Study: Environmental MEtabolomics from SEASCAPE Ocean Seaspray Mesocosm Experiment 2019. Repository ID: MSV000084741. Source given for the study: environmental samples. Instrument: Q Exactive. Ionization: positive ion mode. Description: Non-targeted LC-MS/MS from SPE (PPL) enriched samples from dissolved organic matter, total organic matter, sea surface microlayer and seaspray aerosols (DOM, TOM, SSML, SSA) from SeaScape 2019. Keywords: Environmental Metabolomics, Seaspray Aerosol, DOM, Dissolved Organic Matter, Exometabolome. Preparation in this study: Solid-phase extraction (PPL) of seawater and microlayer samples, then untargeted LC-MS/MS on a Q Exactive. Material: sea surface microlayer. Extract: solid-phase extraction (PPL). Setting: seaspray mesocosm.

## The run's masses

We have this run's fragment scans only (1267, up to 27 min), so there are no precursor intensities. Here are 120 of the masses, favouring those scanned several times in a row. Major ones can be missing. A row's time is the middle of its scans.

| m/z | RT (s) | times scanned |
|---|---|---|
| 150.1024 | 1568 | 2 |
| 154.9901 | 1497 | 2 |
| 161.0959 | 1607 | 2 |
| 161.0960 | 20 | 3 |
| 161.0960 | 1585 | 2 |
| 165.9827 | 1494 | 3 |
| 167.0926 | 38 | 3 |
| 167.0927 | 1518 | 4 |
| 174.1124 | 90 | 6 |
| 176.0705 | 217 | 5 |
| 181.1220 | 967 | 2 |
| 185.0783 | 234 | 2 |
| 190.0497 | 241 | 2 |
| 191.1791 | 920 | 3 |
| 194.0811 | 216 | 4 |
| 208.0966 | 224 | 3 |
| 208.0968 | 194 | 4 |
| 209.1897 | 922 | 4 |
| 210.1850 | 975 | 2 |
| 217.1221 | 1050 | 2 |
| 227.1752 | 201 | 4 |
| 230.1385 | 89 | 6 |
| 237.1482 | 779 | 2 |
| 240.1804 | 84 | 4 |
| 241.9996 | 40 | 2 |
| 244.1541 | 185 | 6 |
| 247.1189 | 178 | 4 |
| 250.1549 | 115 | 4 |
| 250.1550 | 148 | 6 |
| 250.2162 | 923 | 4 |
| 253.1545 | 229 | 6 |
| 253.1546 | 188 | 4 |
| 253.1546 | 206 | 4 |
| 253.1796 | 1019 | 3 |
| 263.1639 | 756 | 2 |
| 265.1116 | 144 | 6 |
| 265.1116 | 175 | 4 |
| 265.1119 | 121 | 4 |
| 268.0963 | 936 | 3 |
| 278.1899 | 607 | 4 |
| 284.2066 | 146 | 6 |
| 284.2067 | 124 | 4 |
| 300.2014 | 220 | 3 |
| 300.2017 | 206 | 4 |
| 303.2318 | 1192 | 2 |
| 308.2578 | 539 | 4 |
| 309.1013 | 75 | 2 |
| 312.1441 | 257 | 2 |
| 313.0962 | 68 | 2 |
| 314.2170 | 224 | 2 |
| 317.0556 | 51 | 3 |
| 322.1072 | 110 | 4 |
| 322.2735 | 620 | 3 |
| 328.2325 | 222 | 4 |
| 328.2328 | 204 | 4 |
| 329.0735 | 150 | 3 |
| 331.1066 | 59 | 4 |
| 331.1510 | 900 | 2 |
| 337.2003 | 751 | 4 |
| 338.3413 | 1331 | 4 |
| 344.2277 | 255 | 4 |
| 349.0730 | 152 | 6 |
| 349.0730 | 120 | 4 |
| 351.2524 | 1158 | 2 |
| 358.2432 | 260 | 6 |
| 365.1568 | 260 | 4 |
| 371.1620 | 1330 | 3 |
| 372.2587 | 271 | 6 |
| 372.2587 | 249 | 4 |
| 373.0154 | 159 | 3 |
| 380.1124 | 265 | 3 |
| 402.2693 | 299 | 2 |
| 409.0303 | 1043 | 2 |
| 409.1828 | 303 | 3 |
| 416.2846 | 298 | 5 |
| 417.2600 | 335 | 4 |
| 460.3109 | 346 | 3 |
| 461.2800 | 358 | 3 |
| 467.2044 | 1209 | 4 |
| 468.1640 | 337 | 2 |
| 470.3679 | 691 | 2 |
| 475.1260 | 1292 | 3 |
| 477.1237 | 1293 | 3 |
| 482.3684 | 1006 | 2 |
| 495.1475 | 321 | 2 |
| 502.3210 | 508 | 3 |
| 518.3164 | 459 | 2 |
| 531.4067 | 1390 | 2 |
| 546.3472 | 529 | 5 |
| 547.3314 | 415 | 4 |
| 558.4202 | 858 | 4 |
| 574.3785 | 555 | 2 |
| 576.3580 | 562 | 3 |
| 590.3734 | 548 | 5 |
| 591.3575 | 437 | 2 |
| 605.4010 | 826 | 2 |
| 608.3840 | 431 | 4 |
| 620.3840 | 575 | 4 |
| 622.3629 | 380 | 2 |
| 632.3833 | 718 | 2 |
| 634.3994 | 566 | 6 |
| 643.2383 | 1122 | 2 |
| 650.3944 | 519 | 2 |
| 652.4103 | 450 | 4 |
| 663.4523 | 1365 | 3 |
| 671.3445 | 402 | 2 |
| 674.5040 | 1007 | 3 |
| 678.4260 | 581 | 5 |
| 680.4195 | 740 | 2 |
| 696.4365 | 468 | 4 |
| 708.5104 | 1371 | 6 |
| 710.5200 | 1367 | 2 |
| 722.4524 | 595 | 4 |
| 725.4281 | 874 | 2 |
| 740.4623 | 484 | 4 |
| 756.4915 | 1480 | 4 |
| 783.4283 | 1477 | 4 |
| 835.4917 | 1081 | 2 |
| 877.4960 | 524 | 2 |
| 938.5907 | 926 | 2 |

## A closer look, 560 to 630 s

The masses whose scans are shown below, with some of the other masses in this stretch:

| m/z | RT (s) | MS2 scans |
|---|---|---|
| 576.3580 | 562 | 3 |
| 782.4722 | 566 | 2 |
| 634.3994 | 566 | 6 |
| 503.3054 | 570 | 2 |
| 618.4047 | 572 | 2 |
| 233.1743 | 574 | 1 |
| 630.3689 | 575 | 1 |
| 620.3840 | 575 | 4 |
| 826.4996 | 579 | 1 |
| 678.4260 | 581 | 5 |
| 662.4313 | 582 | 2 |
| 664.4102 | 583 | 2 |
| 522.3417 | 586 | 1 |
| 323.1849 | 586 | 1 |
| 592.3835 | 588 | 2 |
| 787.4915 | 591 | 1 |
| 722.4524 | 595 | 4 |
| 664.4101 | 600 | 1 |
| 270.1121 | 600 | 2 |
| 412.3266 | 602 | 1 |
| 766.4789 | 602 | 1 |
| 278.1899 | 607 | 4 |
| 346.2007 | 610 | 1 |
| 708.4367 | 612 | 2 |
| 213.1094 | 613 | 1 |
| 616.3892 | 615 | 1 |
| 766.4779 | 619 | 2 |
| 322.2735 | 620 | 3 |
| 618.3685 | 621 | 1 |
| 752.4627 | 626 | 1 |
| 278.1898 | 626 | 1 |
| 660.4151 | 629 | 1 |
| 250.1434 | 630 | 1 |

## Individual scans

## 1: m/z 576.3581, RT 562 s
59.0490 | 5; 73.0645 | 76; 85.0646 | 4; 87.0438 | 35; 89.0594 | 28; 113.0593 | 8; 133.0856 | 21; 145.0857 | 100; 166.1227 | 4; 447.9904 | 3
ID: C25H54NO13+; most likely C25H50O13 as [M+NH4]+. No structure assigned.
Peak assignments:
166.1227: C10H16NO+
145.0857: C7H13O3+
133.0856: C6H13O3+
113.0593: C6H9O2+
89.0594: C4H9O2+
87.0438: C4H7O2+
85.0646: C5H9O+
73.0645: C4H9O+
59.0490: C3H7O+

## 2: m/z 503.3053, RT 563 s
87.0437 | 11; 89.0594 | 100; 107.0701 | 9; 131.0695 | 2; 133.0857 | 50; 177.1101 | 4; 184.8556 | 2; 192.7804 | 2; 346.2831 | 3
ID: Level 2: undecaethylene glycol | C22H46O12 | [M+H]+ | OCCOCCOCCOCCOCCOCCOCCOCCOCCOCCOCCO. Class: Organic oxygen compounds / Organooxygen compounds.
Peak assignments:
133.0857: C6H13O3+ (piece *CCOCCOCCO)
131.0695: C6H11O3+
107.0701: C4H11O3+ (piece *OCCOCCO)
89.0594: C4H9O2+ (piece *CCOCCO)
87.0437: C4H7O2+

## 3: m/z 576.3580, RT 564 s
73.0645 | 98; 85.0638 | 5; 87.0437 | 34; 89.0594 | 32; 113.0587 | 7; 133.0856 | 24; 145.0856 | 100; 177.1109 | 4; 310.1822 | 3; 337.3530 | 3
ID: C25H54NO13+; most likely C25H50O13 as [M+NH4]+. No structure assigned.
Peak assignments:
177.1109: C8H17O4+
145.0856: C7H13O3+
133.0856: C6H13O3+
113.0587: C6H9O2+
89.0594: C4H9O2+
87.0437: C4H7O2+
85.0638: C5H9O+
73.0645: C4H9O+

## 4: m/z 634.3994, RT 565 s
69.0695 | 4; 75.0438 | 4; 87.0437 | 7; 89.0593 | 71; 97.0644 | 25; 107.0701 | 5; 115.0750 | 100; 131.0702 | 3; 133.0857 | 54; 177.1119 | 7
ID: C28H60NO14+; most likely C28H56O14 as [M+NH4]+. No structure assigned.
Structure candidates for C28H56O14 [M+NH4]+, most likely first:
CCCC(=O)OCCOCCOCCOCCOCCOCCOCCOCCOCCOCCOCCOCCO, p=0.28
O=C(O)CCCCCOCCOCCOCCOCCOCCOCCOCCOCCOCCOCCOCCO (in silico), p=0.04
other, p=0.68
Peak assignments:
177.1119: C8H17O4+
133.0857: C6H13O3+
115.0750: C6H11O2+
107.0701: C4H11O3+
97.0644: C6H9O+
89.0593: C4H9O2+
87.0437: C4H7O2+
75.0438: C3H7O2+
69.0695: C5H9+

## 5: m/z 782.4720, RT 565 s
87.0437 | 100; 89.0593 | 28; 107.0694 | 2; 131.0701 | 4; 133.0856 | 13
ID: Tentative composition C34H72NO18+.
Structure candidates, most likely first:
CC(=O)OCCOCCOCCOCCOCCOCCOCCOCCOCCOCCOCCOCCOCCOCCOCCOCCO as [M+NH4]+, p=0.46
NOCCOCCOCCOCCOCCOCCOCCOCCOCCOCCOCCOCCOCCOCCOCCOCCOCCO as [M+H]+, p=0.04
other, p=0.50
Peak assignments:
133.0856: C6H13O3+
89.0593: C4H9O2+
87.0437: C4H7O2+

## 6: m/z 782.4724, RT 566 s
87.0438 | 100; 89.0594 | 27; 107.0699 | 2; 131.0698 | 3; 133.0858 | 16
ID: Tentative composition C34H72NO18+.
Structure candidates, most likely first:
CC(=O)OCCOCCOCCOCCOCCOCCOCCOCCOCCOCCOCCOCCOCCOCCOCCOCCO as [M+NH4]+, p=0.46
NOCCOCCOCCOCCOCCOCCOCCOCCOCCOCCOCCOCCOCCOCCOCCOCCOCCO as [M+H]+, p=0.04
other, p=0.50
Peak assignments:
133.0858: C6H13O3+
89.0594: C4H9O2+
87.0438: C4H7O2+

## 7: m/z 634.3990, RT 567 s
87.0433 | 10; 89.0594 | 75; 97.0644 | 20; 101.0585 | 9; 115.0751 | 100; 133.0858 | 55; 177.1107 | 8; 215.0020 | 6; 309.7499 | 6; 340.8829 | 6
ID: C28H60NO14+; most likely C28H56O14 as [M+NH4]+. No structure assigned.
Structure candidates for C28H56O14 [M+NH4]+, most likely first:
CCCC(=O)OCCOCCOCCOCCOCCOCCOCCOCCOCCOCCOCCOCCO, p=0.28
O=C(O)CCCCCOCCOCCOCCOCCOCCOCCOCCOCCOCCOCCOCCO (in silico), p=0.04
other, p=0.68
Peak assignments:
133.0858: C6H13O3+
115.0751: C6H11O2+
101.0585: C5H9O2+
97.0644: C6H9O+
89.0594: C4H9O2+
87.0433: C4H7O2+

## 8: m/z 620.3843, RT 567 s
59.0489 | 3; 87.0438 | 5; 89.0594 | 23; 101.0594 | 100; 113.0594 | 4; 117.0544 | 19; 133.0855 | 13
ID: Tentatively CCOC(=O)CCOCCOCCOCCOCCOCCOCCOCCOCCOCCOCCOCCO (C27H54O14, [M+NH4]+).
Structure candidates for C27H54O14 [M+NH4]+, most likely first:
CCOC(=O)CCOCCOCCOCCOCCOCCOCCOCCOCCOCCOCCOCCO, p=0.52
CCC(=O)OCCOCCOCCOCCOCCOCCOCCOCCOCCOCCOCCOCCO (in silico), p=0.03
other, p=0.45
Peak assignments:
133.0855: C6H13O3+
117.0544: C5H9O3+
101.0594: C5H9O2+
89.0594: C4H9O2+
87.0438: C4H7O2+

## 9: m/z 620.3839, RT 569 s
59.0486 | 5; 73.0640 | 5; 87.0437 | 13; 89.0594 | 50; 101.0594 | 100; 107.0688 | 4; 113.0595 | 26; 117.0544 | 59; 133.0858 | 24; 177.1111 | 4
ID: Tentatively CCOC(=O)CCOCCOCCOCCOCCOCCOCCOCCOCCOCCOCCOCCO (C27H54O14, [M+NH4]+).
Structure candidates for C27H54O14 [M+NH4]+, most likely first:
CCOC(=O)CCOCCOCCOCCOCCOCCOCCOCCOCCOCCOCCOCCO, p=0.50
CCC(=O)OCCOCCOCCOCCOCCOCCOCCOCCOCCOCCOCCOCCO (in silico), p=0.03
other, p=0.47
Peak assignments:
133.0858: C6H13O3+
117.0544: C5H9O3+
113.0595: C6H9O2+
101.0594: C5H9O2+
89.0594: C4H9O2+
87.0437: C4H7O2+
73.0640: C4H9O+
59.0486: C3H7O+

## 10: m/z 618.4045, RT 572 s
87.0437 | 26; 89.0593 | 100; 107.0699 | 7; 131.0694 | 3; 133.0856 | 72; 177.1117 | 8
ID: C28H60NO13+; most likely C28H56O13 as [M+NH4]+. No structure assigned.
Peak assignments:
177.1117: C8H17O4+
133.0856: C6H13O3+
107.0699: C4H11O3+
89.0593: C4H9O2+
87.0437: C4H7O2+

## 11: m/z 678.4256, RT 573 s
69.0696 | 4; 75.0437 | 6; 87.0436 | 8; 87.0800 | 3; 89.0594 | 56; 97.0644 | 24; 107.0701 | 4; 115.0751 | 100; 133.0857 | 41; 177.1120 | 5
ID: C30H64NO15+; most likely C30H60O15 as [M+NH4]+. No structure assigned.
Structure candidates for C30H60O15 [M+NH4]+, most likely first:
CC(C)(C)OC(=O)COCCOCCOCCOCCOCCOCCOCCOCCOCCOCCOCCOCCO, p=0.08
C=COCCOCCOCCOCCOCCOCCOCCOCCOCCOCCOCCOCCOCCOCCO, p=0.06
O=C(O)CCCCCOCCOCCOCCOCCOCCOCCOCCOCCOCCOCCOCCOCCO (in silico), p=0.03
CCCC(=O)OCCOCCOCCOCCOCCOCCOCCOCCOCCOCCOCCOCCOCCO (in silico), p=0.03
other, p=0.80
Peak assignments:
177.1120: C8H17O4+
133.0857: C6H13O3+
115.0751: C6H11O2+
97.0644: C6H9O+
89.0594: C4H9O2+
87.0436: C4H7O2+
75.0437: C3H7O2+

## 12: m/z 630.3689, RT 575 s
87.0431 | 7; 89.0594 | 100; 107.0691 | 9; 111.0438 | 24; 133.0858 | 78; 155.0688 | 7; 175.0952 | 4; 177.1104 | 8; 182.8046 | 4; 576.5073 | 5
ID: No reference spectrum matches. No formula scored well. By mass alone: 133.0858 C6H13O3+, 111.0438 C6H7O2+, 89.0594 C4H9O2+.

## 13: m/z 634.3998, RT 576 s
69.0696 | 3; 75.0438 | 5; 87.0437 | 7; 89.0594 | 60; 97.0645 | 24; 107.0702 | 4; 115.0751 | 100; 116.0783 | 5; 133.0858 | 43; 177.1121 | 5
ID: C28H60NO14+; most likely C28H56O14 as [M+NH4]+. No structure assigned.
Structure candidates for C28H56O14 [M+NH4]+, most likely first:
CCCC(=O)OCCOCCOCCOCCOCCOCCOCCOCCOCCOCCOCCOCCO, p=0.28
O=C(O)CCCCCOCCOCCOCCOCCOCCOCCOCCOCCOCCOCCOCCO (in silico), p=0.04
other, p=0.68
Peak assignments:
177.1121: C8H17O4+
133.0858: C6H13O3+
115.0751: C6H11O2+
107.0702: C4H11O3+
97.0645: C6H9O+
89.0594: C4H9O2+
87.0437: C4H7O2+
75.0438: C3H7O2+

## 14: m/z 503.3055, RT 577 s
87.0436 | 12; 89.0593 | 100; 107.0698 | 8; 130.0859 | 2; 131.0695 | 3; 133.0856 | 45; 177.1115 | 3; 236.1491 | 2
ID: C22H46O12, seen as [M+H]+. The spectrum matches undecaethylene glycol, OCCOCCOCCOCCOCCOCCOCCOCCOCCOCCOCCO (MSI level 2). Belongs to Organic oxygen compounds > Organooxygen compounds.
Peak assignments:
177.1115: C8H17O4+ (piece *CCOCCOCCOCCO)
133.0856: C6H13O3+ (piece *CCOCCOCCO)
131.0695: C6H11O3+
107.0698: C4H11O3+ (piece *OCCOCCO)
89.0593: C4H9O2+ (piece *CCOCCO)
87.0436: C4H7O2+

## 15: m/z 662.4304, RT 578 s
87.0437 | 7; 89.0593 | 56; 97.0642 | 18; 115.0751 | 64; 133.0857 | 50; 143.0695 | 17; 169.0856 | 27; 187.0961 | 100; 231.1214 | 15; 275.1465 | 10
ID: C30H64NO14+; most likely C30H60O14 as [M+NH4]+. No structure assigned. A better scan would help confirm this.
Peak assignments:
231.1214: C11H19O5+
187.0961: C9H15O4+
169.0856: C9H13O3+
143.0695: C7H11O3+
133.0857: C6H13O3+
115.0751: C6H11O2+
97.0642: C6H9O+
89.0593: C4H9O2+
87.0437: C4H7O2+

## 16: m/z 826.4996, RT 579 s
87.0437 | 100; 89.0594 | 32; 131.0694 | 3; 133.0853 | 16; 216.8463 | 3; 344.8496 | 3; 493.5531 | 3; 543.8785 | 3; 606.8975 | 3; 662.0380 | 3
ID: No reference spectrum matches. No formula scored well. By mass alone: 133.0853 C6H13O3+, 89.0594 C4H9O2+, 87.0437 C4H7O2+.

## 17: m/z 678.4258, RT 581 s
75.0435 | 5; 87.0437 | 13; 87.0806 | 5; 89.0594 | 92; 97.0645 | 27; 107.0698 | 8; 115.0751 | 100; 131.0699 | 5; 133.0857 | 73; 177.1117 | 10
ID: C30H64NO15+; most likely C30H60O15 as [M+NH4]+. No structure assigned.
Structure candidates for C30H60O15 [M+NH4]+, most likely first:
CC(C)(C)OC(=O)COCCOCCOCCOCCOCCOCCOCCOCCOCCOCCOCCOCCO, p=0.08
C=COCCOCCOCCOCCOCCOCCOCCOCCOCCOCCOCCOCCOCCOCCO, p=0.06
O=C(O)CCCCCOCCOCCOCCOCCOCCOCCOCCOCCOCCOCCOCCOCCO (in silico), p=0.03
CCCC(=O)OCCOCCOCCOCCOCCOCCOCCOCCOCCOCCOCCOCCOCCO (in silico), p=0.03
other, p=0.80
Peak assignments:
177.1117: C8H17O4+
133.0857: C6H13O3+
131.0699: C6H11O3+
115.0751: C6H11O2+
107.0698: C4H11O3+
97.0645: C6H9O+
89.0594: C4H9O2+
87.0806: C5H11O+
87.0437: C4H7O2+
75.0435: C3H7O2+

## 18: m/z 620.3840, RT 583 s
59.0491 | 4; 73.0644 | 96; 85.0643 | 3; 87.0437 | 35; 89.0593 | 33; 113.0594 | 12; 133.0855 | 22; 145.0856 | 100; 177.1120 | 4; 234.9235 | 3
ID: C27H58NO14+; most likely C27H54O14 as [M+NH4]+. No structure assigned.
Peak assignments:
177.1120: C8H17O4+
145.0856: C7H13O3+
133.0855: C6H13O3+
113.0594: C6H9O2+
89.0593: C4H9O2+
87.0437: C4H7O2+
73.0644: C4H9O+
59.0491: C3H7O+

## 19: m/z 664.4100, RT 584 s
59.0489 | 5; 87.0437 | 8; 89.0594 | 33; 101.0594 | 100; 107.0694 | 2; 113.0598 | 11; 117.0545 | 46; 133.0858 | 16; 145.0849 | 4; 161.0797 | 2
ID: C29H62NO15+; most likely C29H58O15 as [M+NH4]+. No structure assigned.
Structure candidates for C29H58O15 [M+NH4]+, most likely first:
CCOC(=O)CCOCCOCCOCCOCCOCCOCCOCCOCCOCCOCCOCCOCCO, p=0.43
OCCOCCOCCOCCOCCOCCOCCOCCOCCOCCOCCOCCOCCOCC1CO1, p=0.05
CC1(C)OCC(COCOCCOCCOCCOCCOCCOCCOCCOCCOCCOCCOCCO)O1, p=0.05
other, p=0.47
Peak assignments:
133.0858: C6H13O3+
117.0545: C5H9O3+
113.0598: C6H9O2+
101.0594: C5H9O2+
89.0594: C4H9O2+
87.0437: C4H7O2+
59.0489: C3H7O+

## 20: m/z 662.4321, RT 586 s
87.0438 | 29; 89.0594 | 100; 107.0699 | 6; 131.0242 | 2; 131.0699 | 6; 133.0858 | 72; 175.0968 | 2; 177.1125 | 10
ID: C30H64NO14+; most likely C30H60O14 as [M+NH4]+. No structure assigned.
Peak assignments:
177.1125: C8H17O4+
133.0858: C6H13O3+
131.0699: C6H11O3+
107.0699: C4H11O3+
89.0594: C4H9O2+
87.0438: C4H7O2+

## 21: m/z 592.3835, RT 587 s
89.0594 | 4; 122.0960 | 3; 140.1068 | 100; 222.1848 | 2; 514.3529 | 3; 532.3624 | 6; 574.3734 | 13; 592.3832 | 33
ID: The ion is C33H54NO8+.
Peak assignments:
592.3832: C33H54NO8+ precursor
574.3734: C33H52NO7+ (loss of H2O)
532.3624: C31H50NO6+ (loss of C2H4O2)
140.1068: C8H14NO+

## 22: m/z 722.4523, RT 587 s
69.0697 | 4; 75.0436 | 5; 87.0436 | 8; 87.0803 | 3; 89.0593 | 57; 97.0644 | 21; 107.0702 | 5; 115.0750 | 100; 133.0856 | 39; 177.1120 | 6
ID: C32H68NO16+; most likely C32H64O16 as [M+NH4]+. No structure assigned.
Structure candidates for C32H64O16 [M+NH4]+, most likely first:
CC(C)(C)OC(=O)COCCOCCOCCOCCOCCOCCOCCOCCOCCOCCOCCOCCOCCO, p=0.09
C=COCCOCCOCCOCCOCCOCCOCCOCCOCCOCCOCCOCCOCCOCCOCCO, p=0.04
O=C(O)CCCCCOCCOCCOCCOCCOCCOCCOCCOCCOCCOCCOCCOCCOCCO (in silico), p=0.03
other, p=0.84
Peak assignments:
177.1120: C8H17O4+
133.0856: C6H13O3+
115.0750: C6H11O2+
107.0702: C4H11O3+
97.0644: C6H9O+
89.0593: C4H9O2+
87.0436: C4H7O2+
75.0436: C3H7O2+
69.0697: C5H9+

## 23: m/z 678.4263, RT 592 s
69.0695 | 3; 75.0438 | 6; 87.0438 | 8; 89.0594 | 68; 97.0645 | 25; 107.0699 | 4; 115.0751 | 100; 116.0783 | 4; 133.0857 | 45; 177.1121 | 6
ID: C30H64NO15+; most likely C30H60O15 as [M+NH4]+. No structure assigned.
Structure candidates for C30H60O15 [M+NH4]+, most likely first:
CC(C)(C)OC(=O)COCCOCCOCCOCCOCCOCCOCCOCCOCCOCCOCCOCCO, p=0.08
C=COCCOCCOCCOCCOCCOCCOCCOCCOCCOCCOCCOCCOCCOCCO, p=0.06
O=C(O)CCCCCOCCOCCOCCOCCOCCOCCOCCOCCOCCOCCOCCOCCO (in silico), p=0.03
CCCC(=O)OCCOCCOCCOCCOCCOCCOCCOCCOCCOCCOCCOCCOCCO (in silico), p=0.03
other, p=0.80
Peak assignments:
177.1121: C8H17O4+
133.0857: C6H13O3+
115.0751: C6H11O2+
107.0699: C4H11O3+
97.0645: C6H9O+
89.0594: C4H9O2+
87.0438: C4H7O2+
75.0438: C3H7O2+

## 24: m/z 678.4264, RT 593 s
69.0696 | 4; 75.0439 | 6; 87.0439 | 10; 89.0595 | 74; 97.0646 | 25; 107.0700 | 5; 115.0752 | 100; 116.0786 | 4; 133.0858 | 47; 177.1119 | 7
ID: C30H64NO15+; most likely C30H60O15 as [M+NH4]+. No structure assigned.
Structure candidates for C30H60O15 [M+NH4]+, most likely first:
CC(C)(C)OC(=O)COCCOCCOCCOCCOCCOCCOCCOCCOCCOCCOCCOCCO, p=0.08
C=COCCOCCOCCOCCOCCOCCOCCOCCOCCOCCOCCOCCOCCOCCO, p=0.06
O=C(O)CCCCCOCCOCCOCCOCCOCCOCCOCCOCCOCCOCCOCCOCCO (in silico), p=0.03
CCCC(=O)OCCOCCOCCOCCOCCOCCOCCOCCOCCOCCOCCOCCOCCO (in silico), p=0.03
other, p=0.80
Peak assignments:
177.1119: C8H17O4+
133.0858: C6H13O3+
115.0752: C6H11O2+
107.0700: C4H11O3+
97.0646: C6H9O+
89.0595: C4H9O2+
87.0439: C4H7O2+
75.0439: C3H7O2+
69.0696: C5H9+

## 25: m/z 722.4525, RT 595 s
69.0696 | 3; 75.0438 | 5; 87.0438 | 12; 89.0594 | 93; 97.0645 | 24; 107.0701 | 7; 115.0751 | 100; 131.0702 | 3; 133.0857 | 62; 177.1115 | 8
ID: C32H68NO16+; most likely C32H64O16 as [M+NH4]+. No structure assigned.
Structure candidates for C32H64O16 [M+NH4]+, most likely first:
CC(C)(C)OC(=O)COCCOCCOCCOCCOCCOCCOCCOCCOCCOCCOCCOCCOCCO, p=0.09
C=COCCOCCOCCOCCOCCOCCOCCOCCOCCOCCOCCOCCOCCOCCOCCO, p=0.04
O=C(O)CCCCCOCCOCCOCCOCCOCCOCCOCCOCCOCCOCCOCCOCCOCCO (in silico), p=0.03
other, p=0.84
Peak assignments:
177.1115: C8H17O4+
133.0857: C6H13O3+
115.0751: C6H11O2+
107.0701: C4H11O3+
97.0645: C6H9O+
89.0594: C4H9O2+
87.0438: C4H7O2+
75.0438: C3H7O2+

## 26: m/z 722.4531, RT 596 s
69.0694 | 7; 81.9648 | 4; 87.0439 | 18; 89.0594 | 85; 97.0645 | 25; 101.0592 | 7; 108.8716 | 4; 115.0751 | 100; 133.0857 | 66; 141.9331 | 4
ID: C32H68NO16+; most likely C32H64O16 as [M+NH4]+. No structure assigned.
Structure candidates for C32H64O16 [M+NH4]+, most likely first:
CC(C)(C)OC(=O)COCCOCCOCCOCCOCCOCCOCCOCCOCCOCCOCCOCCOCCO, p=0.09
C=COCCOCCOCCOCCOCCOCCOCCOCCOCCOCCOCCOCCOCCOCCOCCO, p=0.04
O=C(O)CCCCCOCCOCCOCCOCCOCCOCCOCCOCCOCCOCCOCCOCCOCCO (in silico), p=0.03
other, p=0.84
Peak assignments:
133.0857: C6H13O3+
115.0751: C6H11O2+
101.0592: C5H9O2+
97.0645: C6H9O+
89.0594: C4H9O2+
87.0439: C4H7O2+
69.0694: C5H9+

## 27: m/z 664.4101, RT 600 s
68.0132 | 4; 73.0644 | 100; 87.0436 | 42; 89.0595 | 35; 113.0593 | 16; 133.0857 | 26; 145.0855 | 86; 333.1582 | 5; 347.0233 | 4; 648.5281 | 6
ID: Tentative composition C29H62NO15+.
Structure candidates for C29H58O15 [M+NH4]+, most likely first:
CC1(C)OCC(COCOCCOCCOCCOCCOCCOCCOCCOCCOCCOCCOCCO)O1, p=0.16
other, p=0.84
Peak assignments:
145.0855: C7H13O3+
133.0857: C6H13O3+
113.0593: C6H9O2+
89.0595: C4H9O2+
87.0436: C4H7O2+
73.0644: C4H9O+

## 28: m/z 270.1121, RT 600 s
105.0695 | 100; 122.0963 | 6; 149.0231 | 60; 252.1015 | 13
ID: C16H16NO3+; most likely C16H15NO3 as [M+H]+. No structure assigned. Likely class: Benzene and substituted derivatives.
Structure candidates for C16H15NO3 [M+H]+, most likely first:
N-Phenethyl-phthalamic acid, O=C(O)c1ccccc1C(=O)NCCc1ccccc1, p=0.48
other, p=0.52
Peak assignments:
252.1015: C16H14NO2+ (loss of H2O)
149.0231: C8H5O3+ (loss of C8H11N)
122.0963: C8H12N+ (loss of C8H4O3)
105.0695: C8H9+ (loss of C8H7NO3)

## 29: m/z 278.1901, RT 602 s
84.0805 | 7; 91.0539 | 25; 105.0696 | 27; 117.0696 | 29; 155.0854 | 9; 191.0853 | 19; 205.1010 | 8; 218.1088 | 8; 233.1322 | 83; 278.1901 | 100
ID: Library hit: Amitriptyline; C20H23N; [M+H]+; CN(C)CCC=C1c2ccccc2CCc2ccccc21. Class: Dibenzocycloheptenes.
Peak assignments:
278.1901: C20H24N+ precursor
233.1322: C18H17+ (loss of C2H7N)
218.1088: C17H14+•
205.1010: C16H13+ (piece *C=C1c2ccccc2CCc2ccccc21)
191.0853: C15H11+ (loss of C5H13N)
155.0854: C12H11+ (loss of C8H13N)
117.0696: C9H9+ (loss of C11H15N)
105.0696: C8H9+ (loss of C12H15N)
91.0539: C7H7+ benzyl/tropylium
84.0805: C5H10N+ (loss of C15H14)

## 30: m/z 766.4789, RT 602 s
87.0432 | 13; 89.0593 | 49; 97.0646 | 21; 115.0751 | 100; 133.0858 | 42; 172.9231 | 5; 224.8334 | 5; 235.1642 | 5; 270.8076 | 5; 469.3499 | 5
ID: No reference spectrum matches. No formula scored well. By mass alone: 133.0858 C6H13O3+, 115.0751 C6H11O2+, 97.0646 C6H9O+, 89.0593 C4H9O2+.

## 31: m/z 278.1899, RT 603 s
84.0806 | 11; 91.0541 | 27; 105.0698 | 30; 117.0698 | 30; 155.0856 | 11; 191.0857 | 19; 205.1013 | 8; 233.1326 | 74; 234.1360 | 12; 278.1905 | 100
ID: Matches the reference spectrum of Amitriptyline. Formula C20H23N, ion [M+H]+, structure C(C=C1c2ccccc2CCc2ccccc21)CN(C)C. Compound class: Benzenoids > Dibenzocycloheptenes.
Peak assignments:
278.1905: C20H24N+ precursor
233.1326: C18H17+ (loss of C2H7N)
205.1013: C16H13+ (piece *C=C1c2ccccc2CCc2ccccc21)
191.0857: C15H11+ (loss of C5H13N)
155.0856: C12H11+ (loss of C8H13N)
117.0698: C9H9+ (loss of C11H15N)
105.0698: C8H9+ (loss of C12H15N)
91.0541: C7H7+ benzyl/tropylium
84.0806: C5H10N+ (loss of C15H14)

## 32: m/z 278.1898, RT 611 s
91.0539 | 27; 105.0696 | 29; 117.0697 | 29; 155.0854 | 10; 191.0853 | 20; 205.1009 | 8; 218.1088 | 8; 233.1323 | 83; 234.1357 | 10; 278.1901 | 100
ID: Neutral formula C20H23N ([M+H]+); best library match Amitriptyline, SMILES CN(C)CCC=C1c2ccccc2CCc2ccccc21. Belongs to Dibenzocycloheptenes.
Peak assignments:
278.1901: C20H24N+ precursor
233.1323: C18H17+ (loss of C2H7N)
205.1009: C16H13+ (piece *C=C1c2ccccc2CCc2ccccc21)
191.0853: C15H11+ (loss of C5H13N)
155.0854: C12H11+ (loss of C8H13N)
117.0697: C9H9+ (loss of C11H15N)
105.0696: C8H9+ (loss of C12H15N)
91.0539: C7H7+ benzyl/tropylium

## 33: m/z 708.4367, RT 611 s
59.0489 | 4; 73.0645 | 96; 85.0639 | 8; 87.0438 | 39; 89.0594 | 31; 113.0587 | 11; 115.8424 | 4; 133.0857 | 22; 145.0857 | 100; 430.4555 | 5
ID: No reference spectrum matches. Tentative formulas, best first: C31H66NO16+ 0.38. By mass alone: 145.0857 C7H13O3+, 133.0857 C6H13O3+, 89.0594 C4H9O2+, 87.0438 C4H7O2+, 73.0645 C4H9O+.

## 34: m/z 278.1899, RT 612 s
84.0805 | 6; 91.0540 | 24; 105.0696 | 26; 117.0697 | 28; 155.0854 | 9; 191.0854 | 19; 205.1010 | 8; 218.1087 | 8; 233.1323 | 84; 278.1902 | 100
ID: Level 2: Amitriptyline | C20H23N | [M+H]+ | CN(C)CCC=C1c2ccccc2CCc2ccccc21. Compound class: Benzenoids / Dibenzocycloheptenes.
Peak assignments:
278.1902: C20H24N+ precursor
233.1323: C18H17+ (loss of C2H7N)
205.1010: C16H13+ (piece *C=C1c2ccccc2CCc2ccccc21)
191.0854: C15H11+ (loss of C5H13N)
155.0854: C12H11+ (loss of C8H13N)
117.0697: C9H9+ (loss of C11H15N)
105.0696: C8H9+ (loss of C12H15N)
91.0540: C7H7+ benzyl/tropylium
84.0805: C5H10N+ (loss of C15H14)

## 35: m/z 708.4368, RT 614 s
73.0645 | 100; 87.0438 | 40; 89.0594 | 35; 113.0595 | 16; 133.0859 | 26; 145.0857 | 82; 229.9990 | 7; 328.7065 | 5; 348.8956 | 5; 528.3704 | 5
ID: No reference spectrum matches. No formula scored well. By mass alone: 145.0857 C7H13O3+, 133.0859 C6H13O3+, 113.0595 C6H9O2+, 89.0594 C4H9O2+, 87.0438 C4H7O2+, 73.0645 C4H9O+.

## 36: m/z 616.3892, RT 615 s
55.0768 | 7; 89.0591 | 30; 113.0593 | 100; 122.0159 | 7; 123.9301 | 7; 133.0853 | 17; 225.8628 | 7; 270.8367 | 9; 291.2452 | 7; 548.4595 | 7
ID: Tentative composition C28H58NO13+.
Peak assignments:
133.0853: C6H13O3+
113.0593: C6H9O2+
89.0591: C4H9O2+

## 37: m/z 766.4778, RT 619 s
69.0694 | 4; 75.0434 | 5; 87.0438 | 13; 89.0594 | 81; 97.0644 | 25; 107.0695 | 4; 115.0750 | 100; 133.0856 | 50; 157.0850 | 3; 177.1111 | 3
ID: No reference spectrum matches. No formula scored well. By mass alone: 133.0856 C6H13O3+, 115.0750 C6H11O2+, 97.0644 C6H9O+, 89.0594 C4H9O2+, 87.0438 C4H7O2+.

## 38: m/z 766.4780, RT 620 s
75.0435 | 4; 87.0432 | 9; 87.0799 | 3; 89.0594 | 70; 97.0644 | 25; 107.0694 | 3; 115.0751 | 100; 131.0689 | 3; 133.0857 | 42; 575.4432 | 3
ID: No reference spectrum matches. No formula scored well. By mass alone: 133.0857 C6H13O3+, 115.0751 C6H11O2+, 97.0644 C6H9O+, 89.0594 C4H9O2+.

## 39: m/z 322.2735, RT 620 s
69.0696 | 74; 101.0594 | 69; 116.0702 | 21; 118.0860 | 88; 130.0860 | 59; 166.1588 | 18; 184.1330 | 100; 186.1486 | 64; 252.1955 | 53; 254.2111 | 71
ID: C20H36NO2+; most likely C20H35NO2 as [M+H]+. No structure assigned.
Peak assignments:
254.2111: C15H28NO2+ (loss of C5H8)
252.1955: C15H26NO2+ (loss of C5H10)
186.1486: C10H20NO2+ (loss of C10H16)
184.1330: C10H18NO2+ (loss of C10H18)
166.1588: C11H20N+ (loss of C9H16O2)
130.0860: C6H12NO2+ (loss of C14H24)
118.0860: C5H12NO2+
116.0702: C5H10NO2+
101.0594: C5H9O2+
69.0696: C5H9+

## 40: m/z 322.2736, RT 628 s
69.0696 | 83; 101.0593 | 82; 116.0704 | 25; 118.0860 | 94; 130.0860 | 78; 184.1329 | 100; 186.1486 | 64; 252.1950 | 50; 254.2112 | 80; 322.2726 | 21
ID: C20H36NO2+; most likely C20H35NO2 as [M+H]+. No structure assigned.
Peak assignments:
322.2726: C20H36NO2+ precursor
254.2112: C15H28NO2+ (loss of C5H8)
252.1950: C15H26NO2+ (loss of C5H10)
186.1486: C10H20NO2+ (loss of C10H16)
184.1329: C10H18NO2+ (loss of C10H18)
130.0860: C6H12NO2+ (loss of C14H24)
118.0860: C5H12NO2+
116.0704: C5H10NO2+
101.0593: C5H9O2+
69.0696: C5H9+

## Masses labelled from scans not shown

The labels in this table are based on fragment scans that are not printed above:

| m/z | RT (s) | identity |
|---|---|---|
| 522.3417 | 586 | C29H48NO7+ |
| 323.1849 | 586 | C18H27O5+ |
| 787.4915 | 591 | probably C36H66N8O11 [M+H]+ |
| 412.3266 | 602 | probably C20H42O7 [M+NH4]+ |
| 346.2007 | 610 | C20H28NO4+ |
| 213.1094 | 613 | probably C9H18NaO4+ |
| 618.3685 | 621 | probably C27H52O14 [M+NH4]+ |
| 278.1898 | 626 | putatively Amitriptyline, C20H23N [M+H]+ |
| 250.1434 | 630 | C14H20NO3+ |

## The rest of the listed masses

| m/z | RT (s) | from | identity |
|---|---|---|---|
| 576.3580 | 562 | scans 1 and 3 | probably C25H50O13 [M+NH4]+, in a PEG-type series, so probably a contaminant |
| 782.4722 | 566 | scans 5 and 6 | tentatively C34H72NO18+, in a PEG-type series, so probably a contaminant |
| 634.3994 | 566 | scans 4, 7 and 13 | probably C28H56O14 [M+NH4]+, in a PEG-type series, so probably a contaminant |
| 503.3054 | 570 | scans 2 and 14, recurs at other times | putatively undecaethylene glycol, C22H46O12 [M+H]+, usually a lab contaminant (perhaps background, or a peak's tail) |
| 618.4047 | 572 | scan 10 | probably C28H56O13 [M+NH4]+ |
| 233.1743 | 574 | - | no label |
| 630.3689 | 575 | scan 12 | no label |
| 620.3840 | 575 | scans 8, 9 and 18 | tentatively CCOC(=O)CCOCCOCCOCCOCCOCCOCCOCCOCCOCCOCCOCCO, C27H54O14 [M+NH4]+, usually a lab contaminant |
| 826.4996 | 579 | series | probably an ethoxylated polymer, one of a series 44.026 Da apart in neutral mass |
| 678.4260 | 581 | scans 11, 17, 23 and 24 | probably C30H60O15 [M+NH4]+, in a PEG-type series, so probably a contaminant |
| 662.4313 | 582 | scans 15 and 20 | probably C30H60O14 [M+NH4]+ |
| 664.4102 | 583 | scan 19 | probably C29H58O15 [M+NH4]+, in a PEG-type series, so probably a contaminant |
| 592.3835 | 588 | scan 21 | C33H54NO8+ |
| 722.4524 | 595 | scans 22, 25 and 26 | probably C32H64O16 [M+NH4]+, in a PEG-type series, so probably a contaminant |
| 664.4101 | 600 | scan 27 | tentatively C29H62NO15+, in a PEG-type series, so probably a contaminant |
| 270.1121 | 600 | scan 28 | probably C16H15NO3 [M+H]+ |
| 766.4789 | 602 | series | probably an ethoxylated polymer, one of a series 44.026 Da apart in neutral mass |
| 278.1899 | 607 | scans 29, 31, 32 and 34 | putatively Amitriptyline, C20H23N [M+H]+ |
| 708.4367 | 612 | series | probably an ethoxylated polymer, one of a series 44.026 Da apart in neutral mass |
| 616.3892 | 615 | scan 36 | tentatively C28H58NO13+ |
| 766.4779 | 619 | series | probably an ethoxylated polymer, one of a series 44.026 Da apart in neutral mass |
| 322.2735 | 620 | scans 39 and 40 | probably C20H35NO2 [M+H]+ |
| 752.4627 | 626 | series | probably an ethoxylated polymer, one of a series 44.026 Da apart in neutral mass |
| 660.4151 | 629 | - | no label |